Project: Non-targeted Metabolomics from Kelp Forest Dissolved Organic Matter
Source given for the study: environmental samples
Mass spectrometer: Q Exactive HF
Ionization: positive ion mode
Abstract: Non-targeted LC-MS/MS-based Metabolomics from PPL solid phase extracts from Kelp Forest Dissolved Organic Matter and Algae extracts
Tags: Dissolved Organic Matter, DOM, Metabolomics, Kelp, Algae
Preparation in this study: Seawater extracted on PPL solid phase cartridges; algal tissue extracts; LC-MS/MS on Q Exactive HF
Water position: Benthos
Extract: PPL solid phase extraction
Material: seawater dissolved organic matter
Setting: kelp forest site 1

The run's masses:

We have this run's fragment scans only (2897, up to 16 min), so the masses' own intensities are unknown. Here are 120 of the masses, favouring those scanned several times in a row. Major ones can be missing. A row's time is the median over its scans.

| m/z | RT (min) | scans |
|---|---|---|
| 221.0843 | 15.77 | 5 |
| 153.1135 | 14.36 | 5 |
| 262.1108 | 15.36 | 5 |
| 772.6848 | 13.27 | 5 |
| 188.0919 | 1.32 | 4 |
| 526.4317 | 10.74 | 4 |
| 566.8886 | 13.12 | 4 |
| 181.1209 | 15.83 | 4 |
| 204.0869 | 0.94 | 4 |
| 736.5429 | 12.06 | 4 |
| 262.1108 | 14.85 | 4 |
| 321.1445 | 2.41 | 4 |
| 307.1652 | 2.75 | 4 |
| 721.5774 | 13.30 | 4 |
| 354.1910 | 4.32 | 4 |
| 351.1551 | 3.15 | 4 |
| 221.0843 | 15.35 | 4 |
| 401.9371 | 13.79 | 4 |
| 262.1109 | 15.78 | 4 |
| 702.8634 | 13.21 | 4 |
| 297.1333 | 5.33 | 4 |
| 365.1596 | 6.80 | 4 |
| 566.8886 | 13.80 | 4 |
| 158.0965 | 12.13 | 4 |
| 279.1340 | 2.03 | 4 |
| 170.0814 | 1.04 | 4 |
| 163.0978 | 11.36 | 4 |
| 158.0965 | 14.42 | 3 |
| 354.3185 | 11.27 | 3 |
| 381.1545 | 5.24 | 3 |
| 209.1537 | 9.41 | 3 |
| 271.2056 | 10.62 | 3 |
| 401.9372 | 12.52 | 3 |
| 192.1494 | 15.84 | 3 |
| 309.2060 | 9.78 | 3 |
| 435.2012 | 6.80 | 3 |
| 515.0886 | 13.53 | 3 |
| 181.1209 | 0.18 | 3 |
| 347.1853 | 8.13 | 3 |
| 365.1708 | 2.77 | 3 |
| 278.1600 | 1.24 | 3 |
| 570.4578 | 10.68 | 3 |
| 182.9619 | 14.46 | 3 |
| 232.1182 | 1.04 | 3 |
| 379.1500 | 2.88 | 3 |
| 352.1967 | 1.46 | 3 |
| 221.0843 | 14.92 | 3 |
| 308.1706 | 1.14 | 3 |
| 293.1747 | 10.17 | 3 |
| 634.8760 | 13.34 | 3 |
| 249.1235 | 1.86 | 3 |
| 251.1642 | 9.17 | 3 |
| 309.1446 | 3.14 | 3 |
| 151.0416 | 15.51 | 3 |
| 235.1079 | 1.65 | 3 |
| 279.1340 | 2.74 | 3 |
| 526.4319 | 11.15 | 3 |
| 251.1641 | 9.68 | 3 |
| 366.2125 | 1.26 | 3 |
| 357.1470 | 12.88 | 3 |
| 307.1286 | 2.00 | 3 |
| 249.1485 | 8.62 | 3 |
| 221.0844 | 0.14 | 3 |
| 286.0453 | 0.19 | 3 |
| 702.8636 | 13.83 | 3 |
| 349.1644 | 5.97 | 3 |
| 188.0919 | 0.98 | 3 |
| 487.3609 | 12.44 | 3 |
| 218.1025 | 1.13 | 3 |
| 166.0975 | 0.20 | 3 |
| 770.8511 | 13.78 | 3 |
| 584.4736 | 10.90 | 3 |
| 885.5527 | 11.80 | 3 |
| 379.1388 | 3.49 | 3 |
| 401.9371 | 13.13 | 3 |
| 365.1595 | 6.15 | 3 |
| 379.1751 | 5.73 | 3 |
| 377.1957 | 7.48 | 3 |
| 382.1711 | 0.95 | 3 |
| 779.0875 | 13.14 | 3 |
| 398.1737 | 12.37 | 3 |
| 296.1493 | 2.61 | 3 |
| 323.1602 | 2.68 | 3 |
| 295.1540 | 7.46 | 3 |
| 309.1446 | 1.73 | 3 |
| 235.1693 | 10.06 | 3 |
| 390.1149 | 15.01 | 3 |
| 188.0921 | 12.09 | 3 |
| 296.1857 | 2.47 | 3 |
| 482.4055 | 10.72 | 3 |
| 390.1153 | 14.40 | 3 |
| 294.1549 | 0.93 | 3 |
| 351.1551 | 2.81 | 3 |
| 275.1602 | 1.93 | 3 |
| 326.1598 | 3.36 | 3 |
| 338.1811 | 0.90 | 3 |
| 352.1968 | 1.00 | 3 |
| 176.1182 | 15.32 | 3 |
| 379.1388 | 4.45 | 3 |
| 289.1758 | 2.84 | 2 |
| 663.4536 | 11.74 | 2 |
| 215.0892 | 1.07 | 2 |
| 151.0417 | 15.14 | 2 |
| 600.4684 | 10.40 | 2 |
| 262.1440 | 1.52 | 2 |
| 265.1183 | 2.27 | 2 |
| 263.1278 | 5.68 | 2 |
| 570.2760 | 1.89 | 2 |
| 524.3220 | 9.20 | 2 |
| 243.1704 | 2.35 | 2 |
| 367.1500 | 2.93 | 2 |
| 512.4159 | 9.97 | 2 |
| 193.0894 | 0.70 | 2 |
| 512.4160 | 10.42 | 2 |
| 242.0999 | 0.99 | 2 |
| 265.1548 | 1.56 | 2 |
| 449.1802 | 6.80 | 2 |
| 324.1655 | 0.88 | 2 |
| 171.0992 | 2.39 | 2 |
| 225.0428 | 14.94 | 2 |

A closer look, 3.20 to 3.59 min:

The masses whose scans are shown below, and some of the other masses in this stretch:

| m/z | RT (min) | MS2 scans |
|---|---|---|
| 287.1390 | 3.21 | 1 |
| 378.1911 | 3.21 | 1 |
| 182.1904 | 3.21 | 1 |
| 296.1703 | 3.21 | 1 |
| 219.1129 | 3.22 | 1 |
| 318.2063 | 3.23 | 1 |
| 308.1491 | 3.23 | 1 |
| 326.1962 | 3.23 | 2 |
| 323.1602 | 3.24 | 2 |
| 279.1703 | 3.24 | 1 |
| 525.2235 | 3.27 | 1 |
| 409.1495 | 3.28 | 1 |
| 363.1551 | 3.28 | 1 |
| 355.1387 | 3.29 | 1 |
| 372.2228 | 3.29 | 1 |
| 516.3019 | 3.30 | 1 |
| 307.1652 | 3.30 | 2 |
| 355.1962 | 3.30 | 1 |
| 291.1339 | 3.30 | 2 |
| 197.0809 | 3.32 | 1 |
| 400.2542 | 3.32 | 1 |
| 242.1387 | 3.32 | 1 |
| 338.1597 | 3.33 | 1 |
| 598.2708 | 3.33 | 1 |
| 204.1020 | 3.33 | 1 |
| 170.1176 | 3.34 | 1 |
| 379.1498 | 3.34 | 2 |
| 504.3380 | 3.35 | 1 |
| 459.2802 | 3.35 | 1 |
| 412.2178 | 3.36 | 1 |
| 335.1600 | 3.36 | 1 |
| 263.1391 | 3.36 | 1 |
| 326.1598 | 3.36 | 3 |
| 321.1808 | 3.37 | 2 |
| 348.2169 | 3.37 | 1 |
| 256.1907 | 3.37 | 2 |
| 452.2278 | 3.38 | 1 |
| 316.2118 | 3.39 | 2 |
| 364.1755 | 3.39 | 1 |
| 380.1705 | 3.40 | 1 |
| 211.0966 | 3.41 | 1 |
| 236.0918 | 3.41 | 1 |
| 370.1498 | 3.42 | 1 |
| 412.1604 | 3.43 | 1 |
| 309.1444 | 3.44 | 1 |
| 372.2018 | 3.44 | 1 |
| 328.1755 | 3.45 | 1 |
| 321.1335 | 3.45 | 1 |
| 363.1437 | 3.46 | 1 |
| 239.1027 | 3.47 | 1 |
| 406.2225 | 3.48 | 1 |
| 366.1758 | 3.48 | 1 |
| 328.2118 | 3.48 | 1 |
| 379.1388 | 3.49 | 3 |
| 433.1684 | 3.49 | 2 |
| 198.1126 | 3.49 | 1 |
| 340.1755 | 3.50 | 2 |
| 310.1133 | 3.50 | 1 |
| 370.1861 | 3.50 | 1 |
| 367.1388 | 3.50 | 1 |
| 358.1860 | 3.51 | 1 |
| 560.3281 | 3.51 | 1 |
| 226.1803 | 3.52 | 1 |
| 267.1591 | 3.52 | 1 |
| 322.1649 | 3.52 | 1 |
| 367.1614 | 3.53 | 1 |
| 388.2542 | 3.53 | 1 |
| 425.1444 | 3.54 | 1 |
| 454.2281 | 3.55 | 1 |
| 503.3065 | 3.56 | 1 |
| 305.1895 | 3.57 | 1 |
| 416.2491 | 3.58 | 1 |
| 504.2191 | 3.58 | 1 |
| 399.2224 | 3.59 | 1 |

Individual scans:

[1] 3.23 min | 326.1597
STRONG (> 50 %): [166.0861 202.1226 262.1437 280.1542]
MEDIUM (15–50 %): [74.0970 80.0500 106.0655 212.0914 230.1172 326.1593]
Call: C16H24NO6+; most likely C16H23NO6 as [M+H]+. No structure assigned.
Fragment ions: 74.0970 C4H12N+; 80.0500 C5H6N+; 106.0655 C7H8N+; 166.0861 C9H12NO2+ (C7H12O4 lost); 202.1226 C13H16NO+ (C3H8O5 lost); 212.0914 C10H14NO4+ (C6H10O2 lost); 230.1172 C14H16NO2+; 262.1437 C15H20NO3+ (CH2O2 + H2O lost); 280.1542 C15H22NO4+ (CH2O2 lost); 326.1593 C16H24NO6+ precursor

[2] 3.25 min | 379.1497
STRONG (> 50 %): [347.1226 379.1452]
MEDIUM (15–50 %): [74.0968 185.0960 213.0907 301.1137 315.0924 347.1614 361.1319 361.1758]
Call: Fragments with one fitting formula: 74.0968 C4H12N+.

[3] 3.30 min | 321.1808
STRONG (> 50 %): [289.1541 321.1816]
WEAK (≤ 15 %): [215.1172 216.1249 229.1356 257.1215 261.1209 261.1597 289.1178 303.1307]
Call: Best ion formula, uncertain: C17H25N2O4+. This ion alone may not settle the call.

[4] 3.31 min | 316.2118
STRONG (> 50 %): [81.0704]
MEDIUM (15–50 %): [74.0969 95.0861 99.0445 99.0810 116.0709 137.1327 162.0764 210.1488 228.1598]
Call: The ion is C16H30NO5+.
Fragment ions: 74.0969 C4H12N+; 81.0704 C6H9+; 95.0861 C7H11+; 99.0445 C5H7O2+; 99.0810 C6H11O+; 116.0709 C5H10NO2+; 137.1327 C10H17+ (C6H13NO5 lost); 162.0764 C6H12NO4+ (C10H18O lost); 210.1488 C12H20NO2+ (C4H10O3 lost); 228.1598 C12H22NO3+ (C4H8O2 lost)
Candidates for C16H29NO5 [M+H]+, with the chance of each: CCCCCC=CC=CCNC(C=O)C(O)C(O)C(O)CO, p=0.08; CC(C)=CCCC(C)=CCNC(C=O)C(O)C(O)C(O)CO, p=0.03; none of these, p=0.89

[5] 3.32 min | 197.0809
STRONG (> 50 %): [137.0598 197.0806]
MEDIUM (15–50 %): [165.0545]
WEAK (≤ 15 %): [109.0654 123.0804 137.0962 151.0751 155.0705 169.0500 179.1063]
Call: The ion is C10H13O4+.
Fragment ions: 109.0654 C7H9O+ (C3H4O3 lost); 123.0804 C8H11O+ (C2H2O3 lost); 137.0598 C8H9O2+ (C2H4O2 lost); 151.0751 C9H11O2+ (CH2O2 lost); 155.0705 C8H11O3+ (C2H2O lost); 165.0545 C9H9O3+ (CH4O lost); 169.0500 C8H9O4+ (C2H4 lost); 197.0806 C10H13O4+ precursor

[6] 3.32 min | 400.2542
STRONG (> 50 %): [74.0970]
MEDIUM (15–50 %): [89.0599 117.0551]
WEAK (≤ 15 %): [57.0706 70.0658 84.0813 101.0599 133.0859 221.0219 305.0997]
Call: Fragments with one fitting formula: 133.0859 C6H13O3+, 117.0551 C5H9O3+, 101.0599 C5H9O2+, 89.0599 C4H9O2+, 84.0813 C5H10N+, 74.0970 C4H12N+. Possible markers: 89.0599 (polyethylene glycol unit). Candidate ion formulas, none certain: C17H38NO9+, score 0.38.

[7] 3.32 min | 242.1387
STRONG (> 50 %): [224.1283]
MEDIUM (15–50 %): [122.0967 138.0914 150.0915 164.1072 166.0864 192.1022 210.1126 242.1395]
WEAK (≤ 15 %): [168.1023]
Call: C12H20NO4+; most likely C12H19NO4 as [M+H]+. No structure assigned.
Fragment ions: 122.0967 C8H12N+ (C4H8O4 lost); 138.0914 C8H12NO+ (C4H8O3 lost); 150.0915 C9H12NO+ (C3H8O3 lost); 164.1072 C10H14NO+ (C2H6O3 lost); 166.0864 C9H12NO2+ (C3H8O2 lost); 168.1023 C9H14NO2+ (C3H6O2 lost); 192.1022 C11H14NO2+; 210.1126 C11H16NO3+ (CH4O lost); 224.1283 C12H18NO3+ (H2O lost); 242.1395 C12H20NO4+ precursor

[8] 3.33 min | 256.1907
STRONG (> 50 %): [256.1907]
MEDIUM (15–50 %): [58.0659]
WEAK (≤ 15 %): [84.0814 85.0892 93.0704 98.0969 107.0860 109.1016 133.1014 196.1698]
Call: The ion is C14H26NO3+.
Fragment ions: 58.0659 C3H8N+ (C11H18O3 lost); 84.0814 C5H10N+ (C9H16O3 lost); 93.0704 C7H9+ (C7H17NO3 lost); 98.0969 C6H12N+ (C8H14O3 lost); 107.0860 C8H11+ (C6H15NO3 lost); 109.1016 C8H13+ (C6H13NO3 lost); 133.1014 C10H13+; 196.1698 C12H22NO+ (C2H4O2 lost); 256.1907 C14H26NO3+ precursor

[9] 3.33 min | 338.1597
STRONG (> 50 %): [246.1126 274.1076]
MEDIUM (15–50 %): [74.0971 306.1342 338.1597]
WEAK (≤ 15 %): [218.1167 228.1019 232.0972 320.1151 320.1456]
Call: C17H24NO6+; most likely C17H23NO6 as [M+H]+. No structure assigned.
Fragment ions: 74.0971 C4H12N+; 228.1019 C14H14NO2+; 232.0972 C13H14NO3+ (C4H10O3 lost); 246.1126 C14H16NO3+ (C3H8O3 lost); 274.1076 C15H16NO4+; 306.1342 C16H20NO5+ (CH4O lost); 338.1597 C17H24NO6+ precursor

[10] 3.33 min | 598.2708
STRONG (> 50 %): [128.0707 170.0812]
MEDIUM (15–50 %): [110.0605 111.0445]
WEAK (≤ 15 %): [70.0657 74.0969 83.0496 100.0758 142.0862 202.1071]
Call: Best ion formula, uncertain: C25H44NO15+.
Fragment ions: 70.0657 C4H8N+; 74.0969 C4H12N+; 83.0496 C5H7O+; 100.0758 C5H10NO+; 110.0605 C6H8NO+; 111.0445 C6H7O2+; 128.0707 C6H10NO2+; 142.0862 C7H12NO2+; 170.0812 C8H12NO3+; 202.1071 C9H16NO4+

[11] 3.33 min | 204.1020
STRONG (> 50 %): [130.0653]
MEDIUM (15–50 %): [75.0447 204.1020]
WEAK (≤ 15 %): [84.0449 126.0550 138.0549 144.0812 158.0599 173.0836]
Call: The ion is C12H14NO2+.
Fragment ions: 75.0447 C3H7O2+ (C9H7N lost); 130.0653 C9H8N+ (C3H6O2 lost); 204.1020 C12H14NO2+ precursor

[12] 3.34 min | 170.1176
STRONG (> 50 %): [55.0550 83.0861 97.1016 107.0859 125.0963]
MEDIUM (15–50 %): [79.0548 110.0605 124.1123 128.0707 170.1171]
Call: The ion is C9H16NO2+.
Fragment ions: 55.0550 C4H7+ (C5H9NO2 lost); 79.0548 C6H7+ (C3H9NO2 lost); 83.0861 C6H11+ (C3H5NO2 lost); 97.1016 C7H13+ (C2H3NO2 lost); 107.0859 C8H11+ (CH5NO2 lost); 110.0605 C6H8NO+ (C3H8O lost); 124.1123 C8H14N+ (CH2O2 lost); 125.0963 C8H13O+ (CH3NO lost); 128.0707 C6H10NO2+ (C3H6 lost); 170.1171 C9H16NO2+ precursor

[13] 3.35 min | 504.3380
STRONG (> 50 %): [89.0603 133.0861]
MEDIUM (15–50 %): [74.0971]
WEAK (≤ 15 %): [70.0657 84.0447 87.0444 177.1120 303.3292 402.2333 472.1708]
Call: The ion is C22H50NO11+.
Fragment ions: 87.0444 C4H7O2+; 89.0603 C4H9O2+; 133.0861 C6H13O3+; 177.1120 C8H17O4+; 402.2333 C16H36NO10+ (C6H14O lost)

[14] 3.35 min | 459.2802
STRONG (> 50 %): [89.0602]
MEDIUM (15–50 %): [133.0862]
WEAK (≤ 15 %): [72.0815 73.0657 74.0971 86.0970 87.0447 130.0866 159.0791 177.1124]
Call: Likely decaethylene glycol, OCCOCCOCCOCCOCCOCCOCCOCCOCCOCCO (C20H42O11, [M+H]+).
Fragment ions: 87.0447 C4H7O2+; 89.0602 C4H9O2+ (*CCOCCO); 133.0862 C6H13O3+ (*CCOCCOCCO)
Candidates for C20H42O11 [M+H]+, with the chance of each: decaethylene glycol, OCCOCCOCCOCCOCCOCCOCCOCCOCCOCCO, p=0.89; none of these, p=0.11

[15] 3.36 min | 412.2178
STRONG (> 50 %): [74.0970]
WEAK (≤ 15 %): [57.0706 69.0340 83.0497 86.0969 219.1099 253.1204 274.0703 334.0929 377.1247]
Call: Best ion formula, uncertain: C17H34NO10+. The call may need more than this one scan.
Fragment ions: 57.0706 C4H9+

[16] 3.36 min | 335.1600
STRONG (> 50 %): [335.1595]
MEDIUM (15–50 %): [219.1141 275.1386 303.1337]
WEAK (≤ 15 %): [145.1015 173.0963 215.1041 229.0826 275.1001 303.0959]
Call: Best ion formula, uncertain: C17H23N2O5+.
Fragment ions: 145.1015 C11H13+ (C6H10N2O5 lost); 173.0963 C12H13O+ (C5H10N2O4 lost); 215.1041 C9H15N2O4+ (C8H8O lost); 219.1141 C12H15N2O2+ (C5H8O3 lost); 229.0826 C9H13N2O5+ (C8H10 lost); 303.1337 C16H19N2O4+ (CH4O lost); 335.1595 C17H23N2O5+ precursor

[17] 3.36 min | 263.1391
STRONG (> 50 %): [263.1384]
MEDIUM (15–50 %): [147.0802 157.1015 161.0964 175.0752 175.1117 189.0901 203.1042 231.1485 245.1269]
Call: Best ion formula, uncertain: C14H19N2O3+. This scan alone may not settle the call.
Fragment ions: 147.0802 C10H11O+ (C4H8N2O2 lost); 157.1015 C12H13+ (C2H6N2O3 lost); 161.0964 C11H13O+ (C3H6N2O2 lost); 175.0752 C11H11O2+ (C3H8N2O lost); 175.1117 C12H15O+ (C2H4N2O2 lost); 263.1384 C14H19N2O3+ precursor

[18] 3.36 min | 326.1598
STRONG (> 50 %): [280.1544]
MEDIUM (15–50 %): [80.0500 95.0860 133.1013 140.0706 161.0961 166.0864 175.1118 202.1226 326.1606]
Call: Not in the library, but it fragments like 3-Pyrrolidineacetic acid, 2-carboxy-4-[(1Z,3E,5R)-5-carboxy-1-methyl-1,3-hexadien-1-yl]-, (2S,3S,4S)- (CC(=CC=CC(C)C(=O)O)C1CNC(C(=O)O)C1CC(=O)O) offset by +14.0157 = +CH2. (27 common, 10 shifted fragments) Formula C16H23NO6, [M+H]+. Most simply one more CH2 (methylated form or homolog), position undetermined. The link is tentative.
Fragment ions: 80.0500 C5H6N+; 95.0860 C7H11+; 133.1013 C10H13+ (C6H11NO6 lost); 140.0706 C7H10NO2+ (C9H14O4 lost); 161.0961 C11H13O+ (C5H11NO5 lost); 166.0864 C9H12NO2+ (C7H12O4 lost); 175.1118 C12H15O+ (C4H9NO5 lost); 202.1226 C13H16NO+ (C3H8O5 lost); 280.1544 C15H22NO4+ (CH2O2 lost); 326.1606 C16H24NO6+ precursor

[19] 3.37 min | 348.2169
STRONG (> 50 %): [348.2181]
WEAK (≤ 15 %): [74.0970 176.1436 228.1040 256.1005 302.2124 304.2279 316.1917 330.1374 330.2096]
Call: The ion is C20H30NO4+.
Fragment ions: 74.0970 C4H12N+; 176.1436 C12H18N+ (C8H12O4 lost); 302.2124 C19H28NO2+ (CH2O2 lost); 304.2279 C19H30NO2+ (CO2 lost); 316.1917 C19H26NO3+ (CH4O lost); 348.2181 C20H30NO4+ precursor

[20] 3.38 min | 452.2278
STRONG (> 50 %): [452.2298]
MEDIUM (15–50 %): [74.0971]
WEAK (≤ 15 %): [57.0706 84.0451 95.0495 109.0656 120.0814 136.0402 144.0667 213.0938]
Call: Best ion formula, uncertain: C23H34NO8+.
Fragment ions: 57.0706 C4H9+; 74.0971 C4H12N+; 84.0451 C4H6NO+; 95.0495 C6H7O+; 109.0656 C7H9O+; 120.0814 C8H10N+; 136.0402 C7H6NO2+; 144.0667 C6H10NO3+; 452.2298 C23H34NO8+ precursor
Candidates for C23H33NO8 [M+H]+, with the chance of each: CCC(C)NC(Cc1ccc(OC(=O)C(C)C)c(OC(=O)C(C)C)c1)(OC(C)=O)C(=O)O, p=0.06; CCC(C)NC(Cc1ccc(OC(C)=O)c(OC(C)=O)c1)(OC(=O)CC(C)(C)C)C(=O)O, p=0.05; none of these, p=0.89

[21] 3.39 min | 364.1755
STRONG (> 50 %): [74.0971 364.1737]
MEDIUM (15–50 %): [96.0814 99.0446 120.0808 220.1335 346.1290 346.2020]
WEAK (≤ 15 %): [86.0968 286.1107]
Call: Candidate ion formulas, none certain: C19H26NO6+, score 0.93. If right, neutral C19H25NO6, [M+H]+. Assuming C19H26NO6+: fragments: 220.1335 C13H18NO2+, 120.0808 C8H10N+, 99.0446 C5H7O2+, 96.0814 C6H10N+, 86.0968 C5H12N+, 74.0971 C4H12N+.

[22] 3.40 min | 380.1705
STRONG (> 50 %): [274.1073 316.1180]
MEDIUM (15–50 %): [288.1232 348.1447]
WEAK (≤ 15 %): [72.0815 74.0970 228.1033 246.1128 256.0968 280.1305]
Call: The ion is C19H26NO7+.
Fragment ions: 74.0970 C4H12N+; 274.1073 C15H16NO4+ (C4H10O3 lost); 288.1232 C16H18NO4+ (C3H8O3 lost); 316.1180 C17H18NO5+; 348.1447 C18H22NO6+ (CH4O lost)

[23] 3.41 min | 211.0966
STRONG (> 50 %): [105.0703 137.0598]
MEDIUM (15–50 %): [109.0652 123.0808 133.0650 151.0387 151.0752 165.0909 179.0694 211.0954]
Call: The ion is C11H15O4+.
Fragment ions: 105.0703 C8H9+ (C3H6O4 lost); 109.0652 C7H9O+ (C4H6O3 lost); 123.0808 C8H11O+ (C3H4O3 lost); 133.0650 C9H9O+ (C2H6O3 lost); 137.0598 C8H9O2+ (C3H6O2 lost); 151.0387 C8H7O3+ (C3H8O lost); 151.0752 C9H11O2+ (C2H4O2 lost); 165.0909 C10H13O2+ (CH2O2 lost); 211.0954 C11H15O4+ precursor

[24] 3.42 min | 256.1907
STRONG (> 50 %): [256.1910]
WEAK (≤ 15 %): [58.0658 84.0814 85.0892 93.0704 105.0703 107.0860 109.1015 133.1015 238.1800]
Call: The ion is C14H26NO3+.
Fragment ions: 58.0658 C3H8N+ (C11H18O3 lost); 84.0814 C5H10N+ (C9H16O3 lost); 93.0704 C7H9+ (C7H17NO3 lost); 105.0703 C8H9+; 107.0860 C8H11+ (C6H15NO3 lost); 109.1015 C8H13+ (C6H13NO3 lost); 133.1015 C10H13+; 238.1800 C14H24NO2+ (H2O lost); 256.1910 C14H26NO3+ precursor

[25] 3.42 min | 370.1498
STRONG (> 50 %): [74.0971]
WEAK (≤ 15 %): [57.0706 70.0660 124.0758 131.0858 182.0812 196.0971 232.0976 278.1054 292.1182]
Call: Best ion formula, uncertain: C17H24NO8+.
Fragment ions: 57.0706 C4H9+; 70.0660 C4H8N+; 74.0971 C4H12N+; 124.0758 C7H10NO+; 131.0858 C10H11+; 182.0812 C9H12NO3+ (C8H12O5 lost); 196.0971 C10H14NO3+ (C7H10O5 lost); 232.0976 C13H14NO3+ (C4H10O5 lost); 292.1182 C15H18NO5+ (C2H6O3 lost)

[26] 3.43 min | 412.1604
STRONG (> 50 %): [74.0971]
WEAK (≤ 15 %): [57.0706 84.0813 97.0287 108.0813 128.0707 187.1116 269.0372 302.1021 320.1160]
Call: Best ion formula, uncertain: C19H26NO9+.
Fragment ions: 57.0706 C4H9+; 74.0971 C4H12N+; 84.0813 C5H10N+; 97.0287 C5H5O2+; 108.0813 C7H10N+; 128.0707 C6H10NO2+; 187.1116 C13H15O+; 302.1021 C16H16NO5+

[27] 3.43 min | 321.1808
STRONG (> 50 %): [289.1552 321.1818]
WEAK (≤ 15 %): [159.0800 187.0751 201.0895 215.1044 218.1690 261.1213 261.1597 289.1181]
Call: Best ion formula, uncertain: C17H25N2O4+. This ion alone may not settle the call.
Fragment ions: 159.0800 C11H11O+ (C6H14N2O3 lost); 187.0751 C12H11O2+ (C5H14N2O2 lost); 261.1597 C15H21N2O2+ (C2H4O2 lost); 289.1552 C16H21N2O3+ (CH4O lost); 321.1818 C17H25N2O4+ precursor

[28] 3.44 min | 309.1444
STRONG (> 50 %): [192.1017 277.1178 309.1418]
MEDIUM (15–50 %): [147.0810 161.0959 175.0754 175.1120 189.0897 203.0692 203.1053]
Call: Losses from the precursor: CH4O to 277.1178.

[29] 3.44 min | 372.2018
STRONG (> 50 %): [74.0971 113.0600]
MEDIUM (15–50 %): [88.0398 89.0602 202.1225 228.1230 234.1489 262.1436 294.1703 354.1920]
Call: The ion is C18H30NO7+. Likely class: Carboxylic acids and derivatives.
Fragment ions: 74.0971 C4H12N+; 88.0398 C3H6NO2+; 89.0602 C4H9O2+; 113.0600 C6H9O2+; 202.1225 C13H16NO+; 228.1230 C11H18NO4+ (C7H12O3 lost); 234.1489 C14H20NO2+ (C4H10O5 lost); 262.1436 C15H20NO3+; 294.1703 C16H24NO4+ (C2H6O3 lost); 354.1920 C18H28NO6+ (H2O lost)

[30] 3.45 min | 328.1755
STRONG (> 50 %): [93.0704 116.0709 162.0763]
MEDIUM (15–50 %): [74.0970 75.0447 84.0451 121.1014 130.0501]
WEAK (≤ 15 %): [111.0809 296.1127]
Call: Level 3: related to the [M+H]+ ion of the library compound, CC(=CCNC(CCC(=O)O)C(=O)O)CCC=C(C)C(=O)O, with +CH2 (+14.0157 Da). (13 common, 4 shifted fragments) So [M+H]+ of C16H25NO6. Reads as one more CH2 (methylated form or homolog). The formula is firmer than the structure.
Fragment ions: 75.0447 C3H7O2+; 84.0451 C4H6NO+; 93.0704 C7H9+; 111.0809 C7H11O+; 116.0709 C5H10NO2+; 121.1014 C9H13+; 130.0501 C5H8NO3+ (C11H18O3 lost); 162.0763 C6H12NO4+ (C10H14O2 lost)

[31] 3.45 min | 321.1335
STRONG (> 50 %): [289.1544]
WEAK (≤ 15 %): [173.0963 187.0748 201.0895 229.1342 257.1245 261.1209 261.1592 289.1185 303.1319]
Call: C17H21O6+; most likely C17H20O6 as [M+H]+. No structure assigned. Some main peaks are unassigned, so the spectrum may be mixed.

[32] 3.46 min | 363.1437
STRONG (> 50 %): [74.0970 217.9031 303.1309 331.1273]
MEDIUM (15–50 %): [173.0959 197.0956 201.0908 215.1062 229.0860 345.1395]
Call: Losses from the precursor: C6H10O5 to 201.0908. Fragments with one fitting formula: 74.0970 C4H12N+.

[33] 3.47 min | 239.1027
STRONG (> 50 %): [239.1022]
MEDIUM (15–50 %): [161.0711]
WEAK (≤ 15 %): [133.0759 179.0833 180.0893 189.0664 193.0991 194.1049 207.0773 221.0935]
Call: The ion is C11H15N2O4+.
Fragment ions: 133.0759 C8H9N2+ (C3H6O4 lost); 161.0711 C9H9N2O+ (C2H6O3 lost); 180.0893 C9H12N2O2+•; 189.0664 C10H9N2O2+; 194.1049 C10H14N2O2+•; 207.0773 C10H11N2O3+ (CH4O lost); 221.0935 C11H13N2O3+ (H2O lost); 239.1022 C11H15N2O4+ precursor

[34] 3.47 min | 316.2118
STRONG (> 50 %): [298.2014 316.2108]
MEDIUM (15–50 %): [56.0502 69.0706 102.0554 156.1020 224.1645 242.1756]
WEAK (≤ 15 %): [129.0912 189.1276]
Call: C16H30NO5+; most likely C16H29NO5 as [M+H]+. No structure assigned.
Fragment ions: 56.0502 C3H6N+; 69.0706 C5H9+; 102.0554 C4H8NO2+; 129.0912 C7H13O2+ (C9H17NO3 lost); 156.1020 C8H14NO2+ (C8H16O3 lost); 189.1276 C13H17O+; 224.1645 C13H22NO2+ (C3H8O3 lost); 242.1756 C13H24NO3+ (C3H6O2 lost); 298.2014 C16H28NO4+ (H2O lost); 316.2108 C16H30NO5+ precursor

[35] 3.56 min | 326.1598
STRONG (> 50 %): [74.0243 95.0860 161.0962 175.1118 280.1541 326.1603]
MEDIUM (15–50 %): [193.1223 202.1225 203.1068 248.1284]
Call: C16H24NO6+; most likely C16H23NO6 as [M+H]+. No structure assigned. Likely class: Carboxylic acids and derivatives.
Fragment ions: 74.0243 C2H4NO2+; 95.0860 C7H11+; 161.0962 C11H13O+ (C5H11NO5 lost); 175.1118 C12H15O+ (C4H9NO5 lost); 193.1223 C12H17O2+ (C4H7NO4 lost); 202.1225 C13H16NO+ (C3H8O5 lost); 203.1068 C13H15O2+ (C3H9NO4 lost); 248.1284 C14H18NO3+ (C2H6O3 lost); 280.1541 C15H22NO4+ (CH2O2 lost); 326.1603 C16H24NO6+ precursor
Candidates for C16H23NO6 [M+H]+, with the chance of each: COC(=O)C(C)C=CC=C(C)C1CNC(C(=O)O)C1CC(=O)O (in silico), p=0.08; CC(=CC=CC(C)(C)C(=O)O)C1CNC(C(=O)O)C1CC(=O)O, p=0.04; COC(=O)C1NCC(C(C)=CC=CC(C)C(=O)O)C1CC(=O)O (in silico), p=0.03; COC(=O)CC1C(C(C)=CC=CC(C)C(=O)O)CNC1C(=O)O (in silico), p=0.03; none of these, p=0.82

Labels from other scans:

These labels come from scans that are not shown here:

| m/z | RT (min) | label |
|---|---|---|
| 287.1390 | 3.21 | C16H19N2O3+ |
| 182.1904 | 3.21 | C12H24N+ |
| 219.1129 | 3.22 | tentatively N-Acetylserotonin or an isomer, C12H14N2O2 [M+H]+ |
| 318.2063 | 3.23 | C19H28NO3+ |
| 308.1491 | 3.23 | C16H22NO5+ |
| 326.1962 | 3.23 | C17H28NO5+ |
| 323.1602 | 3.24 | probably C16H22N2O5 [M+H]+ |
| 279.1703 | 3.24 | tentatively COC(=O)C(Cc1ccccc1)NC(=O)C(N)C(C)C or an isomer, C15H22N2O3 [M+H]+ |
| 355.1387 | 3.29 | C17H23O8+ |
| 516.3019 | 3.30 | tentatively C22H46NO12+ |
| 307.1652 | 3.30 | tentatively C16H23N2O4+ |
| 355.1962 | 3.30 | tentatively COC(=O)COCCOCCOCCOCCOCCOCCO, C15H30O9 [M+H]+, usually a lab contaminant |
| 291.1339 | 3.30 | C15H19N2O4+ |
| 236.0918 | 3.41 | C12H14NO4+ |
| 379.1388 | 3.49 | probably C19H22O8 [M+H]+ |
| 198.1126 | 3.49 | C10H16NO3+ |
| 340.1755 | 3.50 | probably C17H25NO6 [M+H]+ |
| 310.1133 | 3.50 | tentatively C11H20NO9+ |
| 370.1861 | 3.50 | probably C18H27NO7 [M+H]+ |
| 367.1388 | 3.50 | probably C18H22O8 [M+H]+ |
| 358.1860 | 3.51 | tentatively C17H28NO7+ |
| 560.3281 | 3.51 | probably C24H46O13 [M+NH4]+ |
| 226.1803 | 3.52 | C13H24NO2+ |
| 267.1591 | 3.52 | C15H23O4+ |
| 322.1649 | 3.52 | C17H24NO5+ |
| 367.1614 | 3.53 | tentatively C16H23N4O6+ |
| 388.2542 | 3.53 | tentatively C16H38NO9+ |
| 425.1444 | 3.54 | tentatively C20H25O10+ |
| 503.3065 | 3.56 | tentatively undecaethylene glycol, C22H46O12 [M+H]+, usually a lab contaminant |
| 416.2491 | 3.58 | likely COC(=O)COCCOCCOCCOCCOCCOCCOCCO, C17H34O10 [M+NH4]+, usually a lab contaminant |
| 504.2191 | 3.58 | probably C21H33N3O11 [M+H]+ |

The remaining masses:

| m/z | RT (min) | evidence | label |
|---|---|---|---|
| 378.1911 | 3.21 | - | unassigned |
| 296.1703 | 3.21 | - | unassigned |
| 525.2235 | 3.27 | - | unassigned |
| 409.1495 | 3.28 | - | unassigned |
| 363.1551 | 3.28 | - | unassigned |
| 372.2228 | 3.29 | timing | probably [M+NH4]+ of the molecule that gives 355.1962 (tentatively COC(=O)COCCOCCOCCOCCOCCOCCO), usually a lab contaminant |
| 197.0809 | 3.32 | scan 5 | C10H13O4+ |
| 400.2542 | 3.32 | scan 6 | unassigned |
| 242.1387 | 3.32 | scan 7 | probably C12H19NO4 [M+H]+ |
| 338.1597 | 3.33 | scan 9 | probably C17H23NO6 [M+H]+ |
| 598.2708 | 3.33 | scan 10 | tentatively C25H44NO15+ |
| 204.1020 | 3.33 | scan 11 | C12H14NO2+ |
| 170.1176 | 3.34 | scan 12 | C9H16NO2+ |
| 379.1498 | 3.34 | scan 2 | unassigned |
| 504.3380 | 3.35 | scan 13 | C22H50NO11+ |
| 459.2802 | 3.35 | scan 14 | likely decaethylene glycol, C20H42O11 [M+H]+, usually a lab contaminant |
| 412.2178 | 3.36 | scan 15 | tentatively C17H34NO10+ |
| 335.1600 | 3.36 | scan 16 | tentatively C17H23N2O5+ |
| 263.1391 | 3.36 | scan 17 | tentatively C14H19N2O3+ |
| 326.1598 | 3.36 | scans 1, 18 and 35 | probably C16H23NO6 [M+H]+ |
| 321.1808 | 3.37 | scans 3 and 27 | tentatively C17H25N2O4+ |
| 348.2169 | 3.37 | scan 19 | C20H30NO4+ |
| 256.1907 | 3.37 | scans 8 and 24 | C14H26NO3+ |
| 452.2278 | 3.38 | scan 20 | tentatively C23H34NO8+ |
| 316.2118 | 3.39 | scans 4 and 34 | probably C16H29NO5 [M+H]+ |
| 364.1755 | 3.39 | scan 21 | unassigned |
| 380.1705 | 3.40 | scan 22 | C19H26NO7+ |
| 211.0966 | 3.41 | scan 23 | C11H15O4+ |
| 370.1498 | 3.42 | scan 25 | tentatively C17H24NO8+ |
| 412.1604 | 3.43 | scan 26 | tentatively C19H26NO9+ |
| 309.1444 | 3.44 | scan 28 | unassigned |
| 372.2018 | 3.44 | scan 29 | C18H30NO7+ |
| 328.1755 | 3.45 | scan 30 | probably C16H25NO6 [M+H]+ |
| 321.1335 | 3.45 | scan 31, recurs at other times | probably C17H20O6 [M+H]+ (the spectrum may be mixed) (perhaps background, or a peak's tail) |
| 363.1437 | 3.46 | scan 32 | unassigned |
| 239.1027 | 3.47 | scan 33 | C11H15N2O4+ |
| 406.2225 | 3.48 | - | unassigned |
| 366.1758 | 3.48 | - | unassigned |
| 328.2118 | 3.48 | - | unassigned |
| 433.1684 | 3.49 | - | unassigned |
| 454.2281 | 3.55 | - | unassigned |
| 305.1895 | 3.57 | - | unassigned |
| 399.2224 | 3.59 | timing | probably [M+H]+ of the molecule that gives 416.2491 (likely COC(=O)COCCOCCOCCOCCOCCOCCOCCO), usually a lab contaminant |

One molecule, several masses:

- At 3.30 min, 2 masses probably come from one molecule, tentatively COC(=O)COCCOCCOCCOCCOCCOCCO (C15H30O9), usually a lab contaminant: 355.1962 [M+H]+ and 372.2228 [M+NH4]+.
- At 3.58 min, 2 masses probably come from one molecule, likely COC(=O)COCCOCCOCCOCCOCCOCCOCCO (C17H34O10), usually a lab contaminant: 416.2491 [M+NH4]+ and 399.2224 [M+H]+.